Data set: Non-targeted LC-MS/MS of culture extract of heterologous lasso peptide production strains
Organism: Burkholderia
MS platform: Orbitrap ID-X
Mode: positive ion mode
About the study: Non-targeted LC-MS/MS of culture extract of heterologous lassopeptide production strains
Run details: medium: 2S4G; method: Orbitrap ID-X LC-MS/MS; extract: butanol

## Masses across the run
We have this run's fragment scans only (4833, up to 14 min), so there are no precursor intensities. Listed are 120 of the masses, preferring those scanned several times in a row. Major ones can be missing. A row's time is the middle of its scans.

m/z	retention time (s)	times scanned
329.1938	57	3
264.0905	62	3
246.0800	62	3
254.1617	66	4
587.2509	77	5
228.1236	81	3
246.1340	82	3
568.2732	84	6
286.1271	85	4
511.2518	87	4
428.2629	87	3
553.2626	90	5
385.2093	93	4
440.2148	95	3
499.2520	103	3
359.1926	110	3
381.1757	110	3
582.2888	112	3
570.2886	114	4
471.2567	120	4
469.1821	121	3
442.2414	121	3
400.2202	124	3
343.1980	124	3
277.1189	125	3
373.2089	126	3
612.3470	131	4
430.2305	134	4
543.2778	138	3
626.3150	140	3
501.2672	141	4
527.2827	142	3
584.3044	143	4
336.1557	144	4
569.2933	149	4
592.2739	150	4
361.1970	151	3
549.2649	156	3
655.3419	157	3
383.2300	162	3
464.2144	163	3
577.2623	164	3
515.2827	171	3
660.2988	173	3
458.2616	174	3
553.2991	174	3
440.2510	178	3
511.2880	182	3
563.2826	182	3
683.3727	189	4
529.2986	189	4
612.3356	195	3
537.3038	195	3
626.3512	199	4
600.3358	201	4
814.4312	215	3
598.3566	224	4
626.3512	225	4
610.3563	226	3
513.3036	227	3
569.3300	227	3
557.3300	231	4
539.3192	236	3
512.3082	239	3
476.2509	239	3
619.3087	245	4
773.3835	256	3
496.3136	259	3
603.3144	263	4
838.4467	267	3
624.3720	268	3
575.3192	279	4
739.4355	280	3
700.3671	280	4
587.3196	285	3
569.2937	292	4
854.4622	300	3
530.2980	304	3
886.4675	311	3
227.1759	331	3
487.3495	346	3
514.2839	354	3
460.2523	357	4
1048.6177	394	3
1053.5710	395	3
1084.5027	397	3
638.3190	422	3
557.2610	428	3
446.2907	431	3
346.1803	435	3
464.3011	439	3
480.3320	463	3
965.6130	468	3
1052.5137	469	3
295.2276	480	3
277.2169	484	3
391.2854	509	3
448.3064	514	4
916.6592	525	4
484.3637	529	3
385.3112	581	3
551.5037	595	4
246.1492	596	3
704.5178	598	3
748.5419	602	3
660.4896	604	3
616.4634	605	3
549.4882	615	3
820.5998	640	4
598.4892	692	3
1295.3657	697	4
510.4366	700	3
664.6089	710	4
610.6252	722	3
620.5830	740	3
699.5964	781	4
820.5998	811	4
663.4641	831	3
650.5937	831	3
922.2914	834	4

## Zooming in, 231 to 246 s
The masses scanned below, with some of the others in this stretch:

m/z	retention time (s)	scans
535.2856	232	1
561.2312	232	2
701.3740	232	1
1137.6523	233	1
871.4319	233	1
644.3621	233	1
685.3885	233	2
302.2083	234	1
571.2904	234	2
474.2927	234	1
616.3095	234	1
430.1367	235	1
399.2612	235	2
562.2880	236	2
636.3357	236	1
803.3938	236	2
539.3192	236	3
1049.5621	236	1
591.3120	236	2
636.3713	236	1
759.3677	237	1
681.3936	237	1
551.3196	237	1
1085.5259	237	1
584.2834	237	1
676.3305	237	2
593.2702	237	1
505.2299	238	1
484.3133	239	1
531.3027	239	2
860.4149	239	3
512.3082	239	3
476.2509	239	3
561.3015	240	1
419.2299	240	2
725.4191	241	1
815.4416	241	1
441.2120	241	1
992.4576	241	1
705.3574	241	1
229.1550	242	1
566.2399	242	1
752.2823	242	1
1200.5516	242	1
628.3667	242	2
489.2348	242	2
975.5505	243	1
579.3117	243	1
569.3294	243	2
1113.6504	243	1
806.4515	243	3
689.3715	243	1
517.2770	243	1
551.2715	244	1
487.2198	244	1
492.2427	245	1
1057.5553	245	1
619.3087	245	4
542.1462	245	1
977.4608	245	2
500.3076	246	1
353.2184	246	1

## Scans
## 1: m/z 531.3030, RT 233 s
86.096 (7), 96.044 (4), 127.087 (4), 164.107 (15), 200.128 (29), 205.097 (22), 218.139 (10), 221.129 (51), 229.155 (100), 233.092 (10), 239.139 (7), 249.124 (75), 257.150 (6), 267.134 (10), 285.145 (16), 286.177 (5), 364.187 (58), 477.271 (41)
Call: Losses from the precursor: 3 H2O to 477.271. Fragments with one fitting formula: 164.107 C10H14NO+, 86.096 C5H12N+. Candidate ion formulas, none certain: C24H43N4O9+, score 0.24. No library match.

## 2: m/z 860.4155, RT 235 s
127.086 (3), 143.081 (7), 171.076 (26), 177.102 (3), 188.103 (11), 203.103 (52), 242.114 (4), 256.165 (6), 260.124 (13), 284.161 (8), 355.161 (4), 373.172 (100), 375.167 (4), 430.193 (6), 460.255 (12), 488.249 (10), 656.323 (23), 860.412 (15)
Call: C39H58N9O13+; most likely C39H57N9O13 as [M+H]+. No structure assigned. Confidence 0.90.
Annotated peaks: m/z 143.081 C6H11N2O2+; m/z 171.076 C7H11N2O3+; m/z 188.103 C7H14N3O3+; m/z 203.103 C8H15N2O4+; m/z 256.165 C12H22N3O3+; m/z 260.124 C10H18N3O5+; m/z 860.412 C39H58N9O13+ precursor

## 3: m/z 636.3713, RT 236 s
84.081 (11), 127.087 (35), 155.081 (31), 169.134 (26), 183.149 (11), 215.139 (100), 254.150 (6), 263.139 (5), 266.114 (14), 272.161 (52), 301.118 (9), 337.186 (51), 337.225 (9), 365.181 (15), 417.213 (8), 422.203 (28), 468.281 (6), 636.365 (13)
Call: Tentative composition C30H50N7O8+. This ion alone may not settle the call. Confidence 0.67.
Annotated peaks: m/z 84.081 C5H10N+; m/z 127.087 C6H11N2O+; m/z 155.081 C7H11N2O2+; m/z 169.134 C9H17N2O+; m/z 183.149 C10H19N2O+; m/z 215.139 C10H19N2O3+; m/z 254.150 C12H20N3O3+; m/z 263.139 C14H19N2O3+; m/z 266.114 C12H16N3O4+; m/z 272.161 C12H22N3O4+; m/z 301.118 C16H17N2O4+; m/z 365.181 C17H25N4O5+; m/z 417.213 C21H29N4O5+; m/z 422.203 C19H28N5O6+; m/z 468.281 C22H38N5O6+; m/z 636.365 C30H50N7O8+ precursor

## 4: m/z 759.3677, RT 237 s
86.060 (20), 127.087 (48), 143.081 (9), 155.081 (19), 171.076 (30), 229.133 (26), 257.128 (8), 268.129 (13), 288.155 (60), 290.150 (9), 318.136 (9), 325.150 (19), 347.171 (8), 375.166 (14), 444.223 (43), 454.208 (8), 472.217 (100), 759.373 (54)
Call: Fragments with one fitting formula: 171.076 C7H11N2O3+, 155.081 C7H11N2O2+, 143.081 C6H11N2O2+, 127.087 C6H11N2O+, 86.060 C4H8NO+. Candidate ion formulas, none certain: C34H55N4O15+, score 0.31. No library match.

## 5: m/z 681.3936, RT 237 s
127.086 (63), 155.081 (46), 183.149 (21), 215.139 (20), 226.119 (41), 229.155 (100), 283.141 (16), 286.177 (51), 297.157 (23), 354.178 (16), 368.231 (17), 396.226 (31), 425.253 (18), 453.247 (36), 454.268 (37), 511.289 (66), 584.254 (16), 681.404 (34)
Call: Fragments with one fitting formula: 155.081 C7H11N2O2+, 127.086 C6H11N2O+. No confident formula. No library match.

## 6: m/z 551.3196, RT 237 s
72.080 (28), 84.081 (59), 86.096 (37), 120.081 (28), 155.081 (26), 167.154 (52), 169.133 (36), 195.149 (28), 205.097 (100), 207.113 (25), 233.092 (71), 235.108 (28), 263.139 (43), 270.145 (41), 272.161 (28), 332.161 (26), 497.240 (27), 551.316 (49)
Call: Tentative composition C26H43N6O7+. This ion alone may not settle the call. Confidence 0.73.
Annotated peaks: m/z 72.080 C4H10N+; m/z 84.081 C5H10N+; m/z 86.096 C5H12N+; m/z 120.081 C8H10N+; m/z 155.081 C7H11N2O2+; m/z 167.154 C10H19N2+; m/z 169.133 C9H17N2O+; m/z 195.149 C11H19N2O+; m/z 205.097 C11H13N2O2+; m/z 207.113 C11H15N2O2+; m/z 233.092 C12H13N2O3+; m/z 235.108 C12H15N2O3+; m/z 263.139 C14H19N2O3+; m/z 270.145 C12H20N3O4+; m/z 272.161 C12H22N3O4+; m/z 332.161 C17H22N3O4+; m/z 551.316 C26H43N6O7+ precursor

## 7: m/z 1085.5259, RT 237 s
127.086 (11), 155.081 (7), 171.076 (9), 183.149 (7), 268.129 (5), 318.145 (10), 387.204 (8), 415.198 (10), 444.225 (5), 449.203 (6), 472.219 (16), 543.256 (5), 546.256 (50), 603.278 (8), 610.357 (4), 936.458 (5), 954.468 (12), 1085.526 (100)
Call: Fragments with one fitting formula: 171.076 C7H11N2O3+. No confident formula. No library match.

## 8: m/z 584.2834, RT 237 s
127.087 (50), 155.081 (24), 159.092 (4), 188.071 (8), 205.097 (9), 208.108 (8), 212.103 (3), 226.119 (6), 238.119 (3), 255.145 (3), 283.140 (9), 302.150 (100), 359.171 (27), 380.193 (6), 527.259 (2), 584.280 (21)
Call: C28H38N7O7+; most likely C28H37N7O7 as [M+H]+. No structure assigned. Confidence 1.00.
Annotated peaks: m/z 127.087 C6H11N2O+; m/z 155.081 C7H11N2O2+; m/z 188.071 C11H10NO2+; m/z 205.097 C11H13N2O2+; m/z 208.108 C10H14N3O2+; m/z 226.119 C10H16N3O3+; m/z 283.140 C12H19N4O4+; m/z 302.150 C16H20N3O3+; m/z 359.171 C18H23N4O4+; m/z 380.193 C17H26N5O5+; m/z 584.280 C28H38N7O7+ precursor
Ranked candidates for C28H37N7O7 [M+H]+: CC(NC(=O)C1CCCN1C(=O)CN)C(=O)NCC(=O)N1CCCC1C(=O)NC(Cc1c[nH]c2ccccc12)C(=O)O (in silico), p=0.11; none of these, p=0.89

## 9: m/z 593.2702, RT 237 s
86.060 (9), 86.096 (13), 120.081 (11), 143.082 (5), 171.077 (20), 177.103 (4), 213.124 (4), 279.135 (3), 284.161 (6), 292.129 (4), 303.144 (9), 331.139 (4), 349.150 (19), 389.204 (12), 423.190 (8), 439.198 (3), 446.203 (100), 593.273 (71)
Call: Tentative composition C28H38N6NaO7+. Confidence 0.69.
Annotated peaks: m/z 86.060 C4H8NO+; m/z 86.096 C5H12N+; m/z 120.081 C8H10N+; m/z 143.082 C6H11N2O2+; m/z 171.077 C7H11N2O3+; m/z 292.129 C14H18N3O4+; m/z 423.190 C22H28N2NaO5+; m/z 593.273 C28H38N6NaO7+ precursor

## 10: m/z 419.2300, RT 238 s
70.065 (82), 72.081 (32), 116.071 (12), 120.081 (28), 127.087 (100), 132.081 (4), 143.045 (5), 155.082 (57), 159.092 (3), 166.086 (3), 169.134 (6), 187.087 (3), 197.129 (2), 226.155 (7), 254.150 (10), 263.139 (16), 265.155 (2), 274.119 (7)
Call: C21H31N4O5+; most likely C21H30N4O5 as [M+H]+. No structure assigned. Confidence 0.99. Class: Polypeptides.
Annotated peaks: m/z 70.065 C4H8N+; m/z 72.081 C4H10N+; m/z 116.071 C5H10NO2+; m/z 120.081 C8H10N+; m/z 127.087 C6H11N2O+; m/z 143.045 C5H7N2O3+; m/z 155.082 C7H11N2O2+; m/z 169.134 C9H17N2O+; m/z 226.155 C11H20N3O2+; m/z 254.150 C12H20N3O3+; m/z 263.139 C14H19N2O3+; m/z 274.119 C14H16N3O3+
Ranked candidates for C21H30N4O5 [M+H]+: CC(C)C(NC(=O)C1CCCN1C(=O)CN)C(=O)NC(Cc1ccccc1)C(=O)O (in silico), p=0.16; none of these, p=0.84

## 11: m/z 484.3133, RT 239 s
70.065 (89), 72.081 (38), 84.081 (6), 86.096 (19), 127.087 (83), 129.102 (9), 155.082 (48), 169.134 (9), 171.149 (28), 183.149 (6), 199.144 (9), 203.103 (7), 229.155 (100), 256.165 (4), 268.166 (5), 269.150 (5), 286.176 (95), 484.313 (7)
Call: C23H42N5O6+; most likely C23H41N5O6 as [M+H]+. No structure assigned. Confidence 1.00.
Annotated peaks: m/z 70.065 C4H8N+; m/z 72.081 C4H10N+; m/z 84.081 C5H10N+; m/z 86.096 C5H12N+; m/z 127.087 C6H11N2O+; m/z 129.102 C6H13N2O+; m/z 155.082 C7H11N2O2+; m/z 169.134 C9H17N2O+; m/z 171.149 C9H19N2O+; m/z 183.149 C10H19N2O+; m/z 199.144 C10H19N2O2+; m/z 203.103 C8H15N2O4+; m/z 229.155 C11H21N2O3+; m/z 268.166 C13H22N3O3+; m/z 269.150 C13H21N2O4+; m/z 286.176 C13H24N3O4+; m/z 484.313 C23H42N5O6+ precursor

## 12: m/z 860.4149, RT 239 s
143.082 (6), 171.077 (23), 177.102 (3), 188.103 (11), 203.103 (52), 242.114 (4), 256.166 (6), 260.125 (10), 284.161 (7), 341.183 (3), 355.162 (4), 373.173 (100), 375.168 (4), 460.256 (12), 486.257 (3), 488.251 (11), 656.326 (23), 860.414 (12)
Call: C39H58N9O13+; most likely C39H57N9O13 as [M+H]+. No structure assigned. Confidence 0.90. Class: Polypeptides.
Annotated peaks: m/z 143.082 C6H11N2O2+; m/z 171.077 C7H11N2O3+; m/z 188.103 C7H14N3O3+; m/z 203.103 C8H15N2O4+; m/z 256.166 C12H22N3O3+; m/z 860.414 C39H58N9O13+ precursor

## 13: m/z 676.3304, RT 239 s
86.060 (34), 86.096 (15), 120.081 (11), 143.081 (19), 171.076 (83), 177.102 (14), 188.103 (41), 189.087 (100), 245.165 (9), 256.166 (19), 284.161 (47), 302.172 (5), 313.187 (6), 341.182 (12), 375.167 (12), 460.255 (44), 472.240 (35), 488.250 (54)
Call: C31H46N7O10+; most likely C31H45N7O10 as [M+H]+. No structure assigned. Confidence 0.99. Class: Carboxylic acids and derivatives.
Annotated peaks: m/z 86.060 C4H8NO+; m/z 86.096 C5H12N+; m/z 120.081 C8H10N+; m/z 143.081 C6H11N2O2+; m/z 171.076 C7H11N2O3+; m/z 177.102 C10H13N2O+; m/z 188.103 C7H14N3O3+; m/z 189.087 C7H13N2O4+; m/z 245.165 C15H21N2O+; m/z 256.166 C12H22N3O3+; m/z 313.187 C14H25N4O4+; m/z 375.167 C18H23N4O5+; m/z 472.240 C20H34N5O8+

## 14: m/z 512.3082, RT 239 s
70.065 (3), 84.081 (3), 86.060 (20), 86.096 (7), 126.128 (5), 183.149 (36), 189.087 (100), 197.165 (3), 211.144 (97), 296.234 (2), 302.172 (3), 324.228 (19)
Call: Tentative composition C24H42N5O7+. Confidence 0.79.
Annotated peaks: m/z 86.060 C4H8NO+; m/z 86.096 C5H12N+; m/z 126.128 C8H16N+; m/z 183.149 C10H19N2O+; m/z 189.087 C7H13N2O4+; m/z 211.144 C11H19N2O2+; m/z 324.228 C17H30N3O3+
Ranked candidates for C24H41N5O7 [M+H]+: CC(=O)C(C)(C(N)=O)N(C(=O)CNC(=O)C(CC(C)C)NC(=O)C1CCCN1)C(=O)C(O)CC(C)C, p=0.07; CC(C)CC1NC(=O)C(CC(C)C)NC(=O)C2CCCN2C(=O)C(CO)NC(=O)C(C(C)O)NC1=O (in silico), p=0.03; none of these, p=0.90

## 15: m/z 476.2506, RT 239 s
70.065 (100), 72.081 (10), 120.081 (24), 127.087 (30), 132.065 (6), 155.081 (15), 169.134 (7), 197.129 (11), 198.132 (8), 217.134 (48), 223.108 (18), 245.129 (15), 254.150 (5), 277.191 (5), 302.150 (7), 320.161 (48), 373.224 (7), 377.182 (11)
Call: C23H34N5O6+; most likely C23H33N5O6 as [M+H]+. No structure assigned. Confidence 0.92. Class: Polypeptides.
Annotated peaks: m/z 70.065 C4H8N+; m/z 72.081 C4H10N+; m/z 120.081 C8H10N+; m/z 127.087 C6H11N2O+; m/z 132.065 C5H10NO3+; m/z 155.081 C7H11N2O2+; m/z 169.134 C9H17N2O+; m/z 197.129 C10H17N2O2+; m/z 217.134 C13H17N2O+; m/z 223.108 C11H15N2O3+; m/z 245.129 C14H17N2O2+; m/z 254.150 C12H20N3O3+; m/z 277.191 C16H25N2O2+; m/z 302.150 C16H20N3O3+; m/z 320.161 C16H22N3O4+; m/z 373.224 C20H29N4O3+; m/z 377.182 C18H25N4O5+ (C5H9NO lost)
Ranked candidates for C23H33N5O6 [M+H]+: CC(C)C(NC(=O)CN)C(=O)N1CCCC1C(=O)NCC(=O)NC(Cc1ccccc1)C(=O)O (in silico), p=0.18; none of these, p=0.82

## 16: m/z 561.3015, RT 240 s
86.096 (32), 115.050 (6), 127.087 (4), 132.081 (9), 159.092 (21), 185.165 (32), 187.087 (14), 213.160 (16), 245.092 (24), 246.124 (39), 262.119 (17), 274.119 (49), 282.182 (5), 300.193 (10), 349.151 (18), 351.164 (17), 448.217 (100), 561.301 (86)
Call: C25H42N6NaO7+; most likely C25H42N6O7 as [M+Na]+. No structure assigned. This ion alone may not settle the call. Confidence 0.77.
Annotated peaks: m/z 86.096 C5H12N+; m/z 115.050 C4H7N2O2+; m/z 127.087 C6H11N2O+; m/z 132.081 C9H10N+; m/z 159.092 C10H11N2+; m/z 185.165 C10H21N2O+; m/z 187.087 C11H11N2O+; m/z 213.160 C11H21N2O2+; m/z 245.092 C13H13N2O3+; m/z 246.124 C13H16N3O2+; m/z 262.119 C13H16N3O3+; m/z 349.151 C16H21N4O5+; m/z 351.164 C14H24N4NaO5+; m/z 448.217 C19H31N5NaO6+; m/z 561.301 C25H42N6NaO7+ precursor

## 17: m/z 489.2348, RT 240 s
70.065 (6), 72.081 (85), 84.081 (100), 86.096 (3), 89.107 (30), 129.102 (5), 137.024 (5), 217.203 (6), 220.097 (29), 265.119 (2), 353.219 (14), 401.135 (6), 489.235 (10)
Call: [M+H]+ of C24H32N4O7, probably Cepaciachelin, NCCCCNC(=O)C(CCCCNC(=O)c1cccc(O)c1O)NC(=O)c1cccc(O)c1O. Confidence 0.73. Class: Benzene and substituted derivatives.
Annotated peaks: m/z 70.065 C4H8N+; m/z 72.081 C4H10N+ (piece *CCCCN); m/z 84.081 C5H10N+; m/z 89.107 C4H13N2+ (piece *NCCCCN); m/z 129.102 C6H13N2O+; m/z 137.024 C7H5O3+ (piece *C(=O)c1cccc(O)c1O); m/z 217.203 C10H25N4O+; m/z 220.097 C12H14NO3+; m/z 353.219 C17H29N4O4+; m/z 401.135 C20H21N2O7+ (piece *C(=O)C(CCCCNC(=O)c1cccc(O)c1O)NC(=O)c1cccc(O)c1O); m/z 489.235 C24H33N4O7+ precursor
Ranked candidates for C24H32N4O7 [M+H]+: Cepaciachelin, NCCCCNC(=O)C(CCCCNC(=O)c1cccc(O)c1O)NC(=O)c1cccc(O)c1O, p=0.73; none of these, p=0.27

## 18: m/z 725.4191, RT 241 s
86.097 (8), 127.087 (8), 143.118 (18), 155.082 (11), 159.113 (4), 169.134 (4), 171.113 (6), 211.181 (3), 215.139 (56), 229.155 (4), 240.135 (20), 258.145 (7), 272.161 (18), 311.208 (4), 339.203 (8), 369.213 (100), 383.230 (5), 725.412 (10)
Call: Fragments with one fitting formula: 171.113 C8H15N2O2+, 155.082 C7H11N2O2+, 143.118 C7H15N2O+, 127.087 C6H11N2O+, 86.097 C5H12N+. Candidate ion formulas, none certain: C32H61N4O14+, score 0.15. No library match.

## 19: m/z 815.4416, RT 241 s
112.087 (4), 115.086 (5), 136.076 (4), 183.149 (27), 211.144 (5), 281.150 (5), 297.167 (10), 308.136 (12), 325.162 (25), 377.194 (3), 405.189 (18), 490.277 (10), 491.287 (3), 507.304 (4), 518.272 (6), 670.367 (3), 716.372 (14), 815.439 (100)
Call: Fragments with one fitting formula: 136.076 C8H10NO+, 115.086 C5H11N2O+, 112.087 C5H10N3+. Commonly read as 136.076 (tyrosine immonium), though other structures fit. No confident formula. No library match.

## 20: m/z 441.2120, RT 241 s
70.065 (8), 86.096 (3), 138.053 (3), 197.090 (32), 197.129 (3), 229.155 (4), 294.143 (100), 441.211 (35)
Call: Appears at about the same time as scan 10, and the two masses fit one molecule, C21H30N4O5, as [M+H]+ there and [M+Na]+ here. So this ion is probably C21H30N4NaO5+.
Annotated peaks: m/z 70.065 C4H8N+; m/z 197.090 C7H14N2NaO3+; m/z 294.143 C12H21N3NaO4+; m/z 441.211 C21H30N4NaO5+ precursor

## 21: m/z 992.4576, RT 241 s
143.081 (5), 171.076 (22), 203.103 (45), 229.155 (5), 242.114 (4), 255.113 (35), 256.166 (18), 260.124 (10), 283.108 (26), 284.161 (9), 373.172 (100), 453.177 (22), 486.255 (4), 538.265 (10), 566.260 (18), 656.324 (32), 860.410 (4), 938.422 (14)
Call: Losses from the precursor: 3 H2O to 938.422. Fragments with one fitting formula: 171.076 C7H11N2O3+, 143.081 C6H11N2O2+. No confident formula. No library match.

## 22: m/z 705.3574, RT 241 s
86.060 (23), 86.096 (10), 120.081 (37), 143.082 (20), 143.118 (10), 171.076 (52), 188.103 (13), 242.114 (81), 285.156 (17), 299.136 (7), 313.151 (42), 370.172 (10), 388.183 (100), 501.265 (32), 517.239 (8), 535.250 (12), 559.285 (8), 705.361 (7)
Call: Tentative composition C32H49N8O10+. Confidence 0.81.
Annotated peaks: m/z 86.060 C4H8NO+; m/z 86.096 C5H12N+; m/z 120.081 C8H10N+; m/z 143.082 C6H11N2O2+; m/z 143.118 C7H15N2O+; m/z 171.076 C7H11N2O3+; m/z 188.103 C7H14N3O3+; m/z 242.114 C10H16N3O4+; m/z 388.183 C15H26N5O7+; m/z 501.265 C21H37N6O8+; m/z 517.239 C24H33N6O7+; m/z 535.250 C24H35N6O8+; m/z 705.361 C32H49N8O10+ precursor

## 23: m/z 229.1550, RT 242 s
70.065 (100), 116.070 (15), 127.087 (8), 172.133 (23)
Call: C11H21N2O3+; most likely C11H20N2O3 as [M+H]+. No structure assigned. Confidence 0.88.
Annotated peaks: m/z 70.065 C4H8N+; m/z 116.070 C5H10NO2+; m/z 127.087 C6H11N2O+; m/z 172.133 C9H18NO2+ (C2H3NO lost)

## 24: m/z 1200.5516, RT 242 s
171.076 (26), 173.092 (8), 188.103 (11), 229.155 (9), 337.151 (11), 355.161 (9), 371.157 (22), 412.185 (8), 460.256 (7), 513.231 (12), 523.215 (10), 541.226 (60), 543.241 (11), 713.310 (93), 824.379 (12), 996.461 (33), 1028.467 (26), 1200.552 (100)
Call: Fragments with one fitting formula: 173.092 C7H13N2O3+, 171.076 C7H11N2O3+. No confident formula. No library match.

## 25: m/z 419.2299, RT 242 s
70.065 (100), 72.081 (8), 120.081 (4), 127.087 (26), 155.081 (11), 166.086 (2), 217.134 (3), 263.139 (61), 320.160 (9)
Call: C21H31N4O5+; most likely C21H30N4O5 as [M+H]+. No structure assigned. Confidence 0.91. Class: Polypeptides. A better scan would help confirm this.
Annotated peaks: m/z 70.065 C4H8N+; m/z 72.081 C4H10N+; m/z 127.087 C6H11N2O+; m/z 155.081 C7H11N2O2+; m/z 263.139 C14H19N2O3+; m/z 320.160 C16H22N3O4+ (C5H9NO lost)
Ranked candidates for C21H30N4O5 [M+H]+: CC(C)C(NC(=O)C1CCCN1C(=O)CN)C(=O)NC(Cc1ccccc1)C(=O)O (in silico), p=0.15; none of these, p=0.85

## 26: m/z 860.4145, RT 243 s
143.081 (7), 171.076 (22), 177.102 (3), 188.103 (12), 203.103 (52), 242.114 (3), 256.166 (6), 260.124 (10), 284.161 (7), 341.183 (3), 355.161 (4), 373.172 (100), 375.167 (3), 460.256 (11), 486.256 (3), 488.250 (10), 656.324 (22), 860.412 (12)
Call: C39H58N9O13+; most likely C39H57N9O13 as [M+H]+. No structure assigned. Confidence 0.90.
Annotated peaks: m/z 143.081 C6H11N2O2+; m/z 171.076 C7H11N2O3+; m/z 188.103 C7H14N3O3+; m/z 203.103 C8H15N2O4+; m/z 256.166 C12H22N3O3+; m/z 260.124 C10H18N3O5+; m/z 656.324 C28H46N7O11+; m/z 860.412 C39H58N9O13+ precursor

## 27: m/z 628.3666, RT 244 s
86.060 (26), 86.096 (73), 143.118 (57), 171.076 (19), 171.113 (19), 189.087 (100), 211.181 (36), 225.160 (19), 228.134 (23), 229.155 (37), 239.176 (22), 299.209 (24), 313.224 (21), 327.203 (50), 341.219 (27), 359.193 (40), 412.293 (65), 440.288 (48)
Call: C28H50N7O9+; most likely C28H49N7O9 as [M+H]+. No structure assigned. Confidence 0.96.
Annotated peaks: m/z 86.060 C4H8NO+; m/z 86.096 C5H12N+; m/z 143.118 C7H15N2O+; m/z 171.076 C7H11N2O3+; m/z 171.113 C8H15N2O2+; m/z 189.087 C7H13N2O4+; m/z 211.181 C12H23N2O+; m/z 225.160 C12H21N2O2+; m/z 228.134 C10H18N3O3+; m/z 229.155 C11H21N2O3+; m/z 239.176 C13H23N2O2+; m/z 299.209 C14H27N4O3+; m/z 313.224 C15H29N4O3+; m/z 327.203 C15H27N4O4+; m/z 341.219 C16H29N4O4+; m/z 359.193 C15H27N4O6+; m/z 412.293 C20H38N5O4+; m/z 440.288 C21H38N5O5+

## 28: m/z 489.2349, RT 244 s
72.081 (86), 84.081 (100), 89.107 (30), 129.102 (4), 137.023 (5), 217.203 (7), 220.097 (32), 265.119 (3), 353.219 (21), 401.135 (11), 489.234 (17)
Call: [M+H]+ of C24H32N4O7, probably Cepaciachelin, NCCCCNC(=O)C(CCCCNC(=O)c1cccc(O)c1O)NC(=O)c1cccc(O)c1O. Confidence 0.73.
Annotated peaks: m/z 72.081 C4H10N+ (piece *CCCCN); m/z 84.081 C5H10N+; m/z 89.107 C4H13N2+ (piece *NCCCCN); m/z 129.102 C6H13N2O+; m/z 137.023 C7H5O3+ (piece *C(=O)c1cccc(O)c1O); m/z 217.203 C10H25N4O+; m/z 220.097 C12H14NO3+; m/z 353.219 C17H29N4O4+; m/z 401.135 C20H21N2O7+ (piece *C(=O)C(CCCCNC(=O)c1cccc(O)c1O)NC(=O)c1cccc(O)c1O); m/z 489.234 C24H33N4O7+ precursor
Ranked candidates for C24H32N4O7 [M+H]+: Cepaciachelin, NCCCCNC(=O)C(CCCCNC(=O)c1cccc(O)c1O)NC(=O)c1cccc(O)c1O, p=0.73; none of these, p=0.27

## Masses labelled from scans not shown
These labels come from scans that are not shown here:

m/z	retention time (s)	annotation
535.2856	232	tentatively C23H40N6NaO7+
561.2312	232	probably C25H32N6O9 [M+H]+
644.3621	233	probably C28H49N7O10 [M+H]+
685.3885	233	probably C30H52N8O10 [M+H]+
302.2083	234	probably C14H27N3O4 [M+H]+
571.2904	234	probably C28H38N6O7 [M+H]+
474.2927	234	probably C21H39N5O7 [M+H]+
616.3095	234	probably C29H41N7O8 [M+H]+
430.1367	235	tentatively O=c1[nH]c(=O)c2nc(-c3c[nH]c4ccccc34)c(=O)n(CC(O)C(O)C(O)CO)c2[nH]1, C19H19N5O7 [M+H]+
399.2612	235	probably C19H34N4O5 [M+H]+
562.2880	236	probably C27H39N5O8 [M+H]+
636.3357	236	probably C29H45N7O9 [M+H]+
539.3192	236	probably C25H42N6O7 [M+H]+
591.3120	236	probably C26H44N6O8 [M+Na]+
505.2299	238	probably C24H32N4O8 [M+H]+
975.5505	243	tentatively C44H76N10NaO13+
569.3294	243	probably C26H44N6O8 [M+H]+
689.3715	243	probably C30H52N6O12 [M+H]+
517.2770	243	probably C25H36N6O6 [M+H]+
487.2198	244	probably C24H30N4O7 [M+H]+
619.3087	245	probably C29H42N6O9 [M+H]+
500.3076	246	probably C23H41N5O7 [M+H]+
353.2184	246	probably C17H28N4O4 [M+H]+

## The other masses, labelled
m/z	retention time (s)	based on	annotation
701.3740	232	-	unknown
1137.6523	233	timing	probably [2M+H]+ of the molecule that gives 591.3120 (C26H44N6O8)
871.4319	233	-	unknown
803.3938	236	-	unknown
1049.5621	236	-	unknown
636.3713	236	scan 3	tentatively C30H50N7O8+
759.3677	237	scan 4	unknown
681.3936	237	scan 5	unknown
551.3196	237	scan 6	tentatively C26H43N6O7+
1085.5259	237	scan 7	unknown
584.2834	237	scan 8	probably C28H37N7O7 [M+H]+
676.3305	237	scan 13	probably C31H45N7O10 [M+H]+
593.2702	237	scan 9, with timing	probably [M+Na]+ of the molecule that gives 571.2904 (C28H38N6O7)
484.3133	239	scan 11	probably C23H41N5O6 [M+H]+
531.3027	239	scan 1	unknown
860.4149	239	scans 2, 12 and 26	probably C39H57N9O13 [M+H]+
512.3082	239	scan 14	tentatively C24H42N5O7+
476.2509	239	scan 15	probably C23H33N5O6 [M+H]+
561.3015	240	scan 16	probably C25H42N6O7 [M+Na]+
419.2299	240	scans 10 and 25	probably C21H30N4O5 [M+H]+
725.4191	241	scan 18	unknown
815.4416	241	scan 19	unknown
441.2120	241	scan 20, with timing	probably [M+Na]+ of the molecule that gives 419.2299 (C21H30N4O5)
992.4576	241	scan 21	unknown
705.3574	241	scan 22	tentatively C32H49N8O10+
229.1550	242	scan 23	probably C11H20N2O3 [M+H]+
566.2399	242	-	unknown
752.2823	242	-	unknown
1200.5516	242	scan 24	unknown
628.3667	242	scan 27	probably C28H49N7O9 [M+H]+
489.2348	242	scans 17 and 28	likely Cepaciachelin, C24H32N4O7 [M+H]+
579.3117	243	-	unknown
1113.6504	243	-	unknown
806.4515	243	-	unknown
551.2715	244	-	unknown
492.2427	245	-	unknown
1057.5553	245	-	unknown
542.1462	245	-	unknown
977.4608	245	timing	probably [2M+H]+ of the molecule that gives 489.2348 (likely Cepaciachelin)

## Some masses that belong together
- At 234 s, 2 masses probably come from one molecule, C28H38N6O7: 571.2904 [M+H]+ and 593.2702 [M+Na]+.
- At 236 s, 2 masses probably come from one molecule, C26H44N6O8: 591.3120 [M+Na]+ and 1137.6523 [2M+H]+.
- At 240 s, 2 masses probably come from one molecule, C21H30N4O5: 419.2299 [M+H]+ and 441.2120 [M+Na]+.
- At 242 s, 2 masses probably come from one molecule, likely Cepaciachelin (C24H32N4O7): 489.2348 [M+H]+ and 977.4608 [2M+H]+.